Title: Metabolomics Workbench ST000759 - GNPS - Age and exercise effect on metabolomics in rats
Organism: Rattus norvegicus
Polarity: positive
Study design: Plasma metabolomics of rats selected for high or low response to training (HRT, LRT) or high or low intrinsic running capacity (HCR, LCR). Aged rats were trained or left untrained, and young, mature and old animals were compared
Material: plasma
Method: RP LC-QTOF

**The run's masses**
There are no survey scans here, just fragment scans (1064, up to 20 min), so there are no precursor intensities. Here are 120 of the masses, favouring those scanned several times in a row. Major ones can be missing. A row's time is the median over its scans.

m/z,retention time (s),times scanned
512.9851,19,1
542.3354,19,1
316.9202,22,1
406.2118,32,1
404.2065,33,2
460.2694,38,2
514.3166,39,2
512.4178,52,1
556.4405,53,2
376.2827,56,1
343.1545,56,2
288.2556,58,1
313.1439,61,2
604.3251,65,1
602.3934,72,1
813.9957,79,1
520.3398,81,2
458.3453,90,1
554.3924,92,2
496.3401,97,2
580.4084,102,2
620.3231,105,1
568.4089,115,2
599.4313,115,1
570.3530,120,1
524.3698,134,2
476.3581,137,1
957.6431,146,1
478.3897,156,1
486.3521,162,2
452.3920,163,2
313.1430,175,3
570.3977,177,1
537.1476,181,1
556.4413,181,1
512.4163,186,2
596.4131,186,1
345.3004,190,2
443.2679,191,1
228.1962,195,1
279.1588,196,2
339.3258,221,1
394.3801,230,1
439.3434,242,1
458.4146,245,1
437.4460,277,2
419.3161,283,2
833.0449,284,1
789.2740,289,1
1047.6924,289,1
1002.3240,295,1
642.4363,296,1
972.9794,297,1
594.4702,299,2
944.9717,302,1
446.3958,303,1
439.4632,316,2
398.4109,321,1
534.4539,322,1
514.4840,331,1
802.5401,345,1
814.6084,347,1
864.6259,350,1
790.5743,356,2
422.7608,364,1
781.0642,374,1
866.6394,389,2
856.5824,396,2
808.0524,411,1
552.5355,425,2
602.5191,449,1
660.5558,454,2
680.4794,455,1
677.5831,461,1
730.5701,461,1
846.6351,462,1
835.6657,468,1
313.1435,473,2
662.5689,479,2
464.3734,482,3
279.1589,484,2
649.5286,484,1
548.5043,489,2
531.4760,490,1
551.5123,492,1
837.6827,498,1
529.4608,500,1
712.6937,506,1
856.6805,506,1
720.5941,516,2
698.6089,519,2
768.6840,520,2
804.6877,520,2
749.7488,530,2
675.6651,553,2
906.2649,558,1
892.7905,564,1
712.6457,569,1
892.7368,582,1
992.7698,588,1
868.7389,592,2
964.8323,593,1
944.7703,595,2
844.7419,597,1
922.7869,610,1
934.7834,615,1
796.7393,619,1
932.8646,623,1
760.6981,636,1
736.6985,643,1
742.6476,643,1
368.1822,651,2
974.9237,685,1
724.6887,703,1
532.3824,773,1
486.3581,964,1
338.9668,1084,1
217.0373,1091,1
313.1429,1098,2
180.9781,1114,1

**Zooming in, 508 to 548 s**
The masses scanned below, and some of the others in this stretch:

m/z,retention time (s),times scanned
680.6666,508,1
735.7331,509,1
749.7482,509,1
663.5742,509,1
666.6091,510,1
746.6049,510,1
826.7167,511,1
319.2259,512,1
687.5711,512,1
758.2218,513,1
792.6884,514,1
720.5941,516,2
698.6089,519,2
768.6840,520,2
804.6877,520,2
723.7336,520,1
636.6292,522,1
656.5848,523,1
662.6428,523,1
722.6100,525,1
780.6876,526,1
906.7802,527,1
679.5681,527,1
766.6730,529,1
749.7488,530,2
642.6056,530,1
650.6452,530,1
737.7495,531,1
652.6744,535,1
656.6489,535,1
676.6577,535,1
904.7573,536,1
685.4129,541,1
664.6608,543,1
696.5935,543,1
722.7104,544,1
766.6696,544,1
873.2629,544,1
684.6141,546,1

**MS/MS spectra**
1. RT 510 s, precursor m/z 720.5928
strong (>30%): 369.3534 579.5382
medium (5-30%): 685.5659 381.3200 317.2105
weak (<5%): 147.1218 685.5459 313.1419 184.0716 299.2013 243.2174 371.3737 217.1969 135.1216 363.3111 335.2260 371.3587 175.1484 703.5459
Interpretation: The ion is C47H78NO4+. (p = 0.99). Likely class: Steroids and steroid derivatives.
Peaks:
313.1419 = C19H21O4+
317.2105 = C20H29O3+
369.3534 = C27H45+

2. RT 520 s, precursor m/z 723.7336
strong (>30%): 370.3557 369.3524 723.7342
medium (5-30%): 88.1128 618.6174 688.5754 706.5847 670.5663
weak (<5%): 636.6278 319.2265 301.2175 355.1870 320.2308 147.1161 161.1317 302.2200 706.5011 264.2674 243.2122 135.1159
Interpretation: Ranked ion formulas (unconfirmed): C46H95N2O3+ 0.48. Low-mass fragments fit 88.1128 C5H14N+.

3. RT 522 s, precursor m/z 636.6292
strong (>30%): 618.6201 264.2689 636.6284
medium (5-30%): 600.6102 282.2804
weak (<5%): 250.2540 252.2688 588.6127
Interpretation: The fragments point to ceramide: Cer 18:1;O2/23:0, C41H81NO3, [M+H]+. Double-bond positions are not determined.
Peaks:
250.2540 = C17H32N+
264.2689 = C18H34N+
282.2804 = C18H36NO+
600.6102 = C41H78NO+
618.6201 = C41H80NO2+
636.6284 = precursor

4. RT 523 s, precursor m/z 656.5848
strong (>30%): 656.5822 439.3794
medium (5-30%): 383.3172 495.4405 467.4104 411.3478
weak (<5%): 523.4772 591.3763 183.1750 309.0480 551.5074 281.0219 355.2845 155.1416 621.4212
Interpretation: [M+NH4]+ of TG 36:0, C39H74O6 (rule-based lipid annotation).
Peaks:
183.1750 = C12H23O+
383.3172 = C23H43O4+
411.3478 = C25H47O4+
439.3794 = C27H51O4+
467.4104 = C29H55O4+
495.4405 = C31H59O4+
656.5822 = precursor

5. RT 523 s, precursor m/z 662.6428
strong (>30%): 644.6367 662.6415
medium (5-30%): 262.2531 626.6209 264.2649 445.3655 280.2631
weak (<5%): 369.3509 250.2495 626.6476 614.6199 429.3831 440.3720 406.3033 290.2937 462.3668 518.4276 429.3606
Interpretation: C43H84NO3+; most likely C43H83NO3 as [M+H]+. No structure assigned. (p = 0.96).
Peaks:
262.2531 = C18H32N+
280.2631 = C18H34NO+
626.6209 = C43H80NO+
644.6367 = C43H82NO2+
662.6415 = precursor

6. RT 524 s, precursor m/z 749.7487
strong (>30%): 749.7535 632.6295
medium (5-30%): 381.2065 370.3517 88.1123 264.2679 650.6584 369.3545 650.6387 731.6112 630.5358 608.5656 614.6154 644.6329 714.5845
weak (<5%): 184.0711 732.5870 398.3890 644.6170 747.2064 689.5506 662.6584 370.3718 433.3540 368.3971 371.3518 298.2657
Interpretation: Ion formula probably C48H97N2O3+. This scan alone may not settle the call.

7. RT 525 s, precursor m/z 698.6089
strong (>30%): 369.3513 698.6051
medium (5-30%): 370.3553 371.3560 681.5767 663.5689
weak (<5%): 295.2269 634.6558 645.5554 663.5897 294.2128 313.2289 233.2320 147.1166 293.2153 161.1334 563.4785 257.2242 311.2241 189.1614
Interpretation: C45H80NO4+; most likely C45H76O4 as [M+NH4]+. No structure assigned. (p = 0.93). Likely class: Steroids and steroid derivatives.
Peaks:
295.2269 = C18H31O3+
369.3513 = C27H45+
663.5689 = C45H75O3+
698.6051 = precursor

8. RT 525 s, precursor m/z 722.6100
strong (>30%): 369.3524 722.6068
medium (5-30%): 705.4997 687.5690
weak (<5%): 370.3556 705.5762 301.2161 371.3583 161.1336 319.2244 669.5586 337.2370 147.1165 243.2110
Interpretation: Probably CE 20:4;O2, C47H76O4, as [M+NH4]+. (p = 0.87).
Peaks:
369.3524 = C27H45+
687.5690 = C47H75O3+
722.6068 = precursor

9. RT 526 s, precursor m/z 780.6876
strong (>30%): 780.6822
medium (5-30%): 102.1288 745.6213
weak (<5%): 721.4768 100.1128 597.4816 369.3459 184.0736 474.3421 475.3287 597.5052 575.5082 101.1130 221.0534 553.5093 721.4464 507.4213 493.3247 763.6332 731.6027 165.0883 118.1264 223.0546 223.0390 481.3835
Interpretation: Low-mass fragments fit 102.1288 C6H16N+, 100.1128 C6H14N+.

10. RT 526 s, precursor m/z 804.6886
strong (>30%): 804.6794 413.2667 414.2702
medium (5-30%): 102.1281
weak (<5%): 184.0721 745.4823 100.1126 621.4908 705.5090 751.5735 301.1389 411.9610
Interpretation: Low-mass fragments fit 102.1281 C6H16N+, 100.1126 C6H14N+.

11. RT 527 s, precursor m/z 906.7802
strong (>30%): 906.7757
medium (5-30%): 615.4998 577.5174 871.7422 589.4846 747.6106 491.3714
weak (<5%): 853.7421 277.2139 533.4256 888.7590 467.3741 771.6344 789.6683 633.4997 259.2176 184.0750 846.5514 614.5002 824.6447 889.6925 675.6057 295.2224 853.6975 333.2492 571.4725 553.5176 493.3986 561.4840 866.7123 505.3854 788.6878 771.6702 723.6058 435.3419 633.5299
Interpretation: The ion is C55H104NO8+. (p = 0.99). Likely class: Glycerolipids.
Peaks:
184.0750 = C12H10NO+
467.3741 = C28H51O5+
577.5174 = C37H69O4+
589.4846 = C37H65O5+
747.6106 = C46H83O7+
871.7422 = C55H99O7+
906.7757 = precursor

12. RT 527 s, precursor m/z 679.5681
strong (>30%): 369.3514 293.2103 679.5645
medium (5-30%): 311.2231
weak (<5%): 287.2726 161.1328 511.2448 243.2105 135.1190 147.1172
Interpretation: The ion is C45H75O4+. (p = 0.98). Likely class: Steroids and steroid derivatives.
Peaks:
287.2726 = C21H35+
293.2103 = C18H29O3+
311.2231 = C18H31O4+
369.3514 = C27H45+
679.5645 = precursor

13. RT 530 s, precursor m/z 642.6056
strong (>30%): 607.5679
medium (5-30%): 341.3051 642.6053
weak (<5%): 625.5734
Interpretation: Level 3: DG 18:0_18:0 | C39H76O5 | [M+NH4]+.
Peaks:
341.3051 = C21H41O3+
607.5679 = C39H75O4+
642.6053 = precursor

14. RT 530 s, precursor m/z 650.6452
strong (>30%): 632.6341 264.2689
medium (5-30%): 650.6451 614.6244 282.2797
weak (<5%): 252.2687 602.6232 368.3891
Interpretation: Level 3: Cer 18:1;O2/24:0 | C42H83NO3 | [M+H]+.
Peaks:
252.2687 = C17H34N+
264.2689 = C18H34N+
282.2797 = C18H36NO+
614.6244 = C42H80NO+
632.6341 = C42H82NO2+
650.6451 = precursor

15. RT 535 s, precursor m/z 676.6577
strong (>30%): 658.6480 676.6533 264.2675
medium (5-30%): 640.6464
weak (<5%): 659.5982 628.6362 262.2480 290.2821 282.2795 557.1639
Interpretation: [M+H]+ of Cer 18:1;O2/26:1, C44H85NO3 (rule-based lipid annotation).
Peaks:
264.2675 = C18H34N+
658.6480 = C44H84NO2+
676.6533 = precursor

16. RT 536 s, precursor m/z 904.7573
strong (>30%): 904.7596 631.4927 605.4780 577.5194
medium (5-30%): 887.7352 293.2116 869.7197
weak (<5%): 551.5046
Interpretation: C55H98O8, [M+NH4]+: TG 52:4;O2 or an isomer (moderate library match). Compound class: triacylglycerol.
Peaks:
293.2116 = C18H29O3+
577.5194 = C37H69O4+
605.4780 = C37H65O6+
631.4927 = C39H67O6+
887.7352 = C55H99O8+
904.7596 = precursor

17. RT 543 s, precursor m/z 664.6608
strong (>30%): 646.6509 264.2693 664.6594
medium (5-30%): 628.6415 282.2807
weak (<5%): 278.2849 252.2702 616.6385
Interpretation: Fragments are those of a ceramide. Mass fits Cer 18:1;O2/25:0, C43H85NO3, as [M+H]+.
Peaks:
264.2693 = C18H34N+
282.2807 = C18H36NO+
628.6415 = C43H82NO+
646.6509 = C43H84NO2+
664.6594 = precursor

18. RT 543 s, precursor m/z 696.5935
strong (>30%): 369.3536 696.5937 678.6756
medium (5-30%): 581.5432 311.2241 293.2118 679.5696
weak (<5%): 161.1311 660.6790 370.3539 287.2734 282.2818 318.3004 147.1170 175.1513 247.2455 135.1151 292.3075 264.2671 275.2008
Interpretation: C45H78NO4+; most likely C45H74O4 as [M+NH4]+. No structure assigned. (p = 0.94). Likely class: Steroids and steroid derivatives.
Peaks:
293.2118 = C18H29O3+
311.2241 = C18H31O4+
369.3536 = C27H45+
679.5696 = C45H75O4+
696.5937 = precursor

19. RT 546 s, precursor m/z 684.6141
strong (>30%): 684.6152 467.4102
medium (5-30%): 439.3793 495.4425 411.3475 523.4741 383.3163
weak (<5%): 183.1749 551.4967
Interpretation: Level 3: TG 38:0 | C41H78O6 | [M+NH4]+.
Peaks:
383.3163 = C23H43O4+
411.3475 = C25H47O4+
439.3793 = C27H51O4+
467.4102 = C29H55O4+
495.4425 = C31H59O4+
523.4741 = C33H63O4+
684.6152 = precursor

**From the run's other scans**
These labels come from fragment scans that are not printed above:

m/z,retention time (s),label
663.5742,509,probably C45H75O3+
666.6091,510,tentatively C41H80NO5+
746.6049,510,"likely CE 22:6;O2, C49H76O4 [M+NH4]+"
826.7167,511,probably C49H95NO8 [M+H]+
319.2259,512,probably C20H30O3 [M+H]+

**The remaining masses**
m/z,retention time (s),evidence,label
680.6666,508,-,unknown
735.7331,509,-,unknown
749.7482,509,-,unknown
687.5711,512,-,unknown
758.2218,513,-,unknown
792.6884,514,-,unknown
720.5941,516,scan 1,C47H78NO4+
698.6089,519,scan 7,probably C45H76O4 [M+NH4]+
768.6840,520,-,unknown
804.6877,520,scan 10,unknown
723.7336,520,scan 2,unknown
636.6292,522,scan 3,"Cer 18:1;O2/23:0, C41H81NO3 [M+H]+"
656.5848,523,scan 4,"TG 36:0, C39H74O6 [M+NH4]+"
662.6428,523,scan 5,probably C43H83NO3 [M+H]+
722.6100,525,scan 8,"likely CE 20:4;O2, C47H76O4 [M+NH4]+"
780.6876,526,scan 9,unknown
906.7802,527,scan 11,C55H104NO8+
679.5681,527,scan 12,C45H75O4+
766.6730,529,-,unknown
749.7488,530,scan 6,tentatively C48H97N2O3+
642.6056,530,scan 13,"DG 18:0_18:0, C39H76O5 [M+NH4]+"
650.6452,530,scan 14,"Cer 18:1;O2/24:0, C42H83NO3 [M+H]+"
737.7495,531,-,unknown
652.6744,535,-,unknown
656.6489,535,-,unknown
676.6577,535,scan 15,"Cer 18:1;O2/26:1, C44H85NO3 [M+H]+"
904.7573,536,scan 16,"tentatively TG 52:4;O2 or an isomer, C55H98O8 [M+NH4]+"
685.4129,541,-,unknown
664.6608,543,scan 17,"Cer 18:1;O2/25:0, C43H85NO3 [M+H]+"
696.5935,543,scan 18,probably C45H74O4 [M+NH4]+
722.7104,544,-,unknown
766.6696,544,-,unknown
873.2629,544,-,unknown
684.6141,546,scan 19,"TG 38:0, C41H78O6 [M+NH4]+"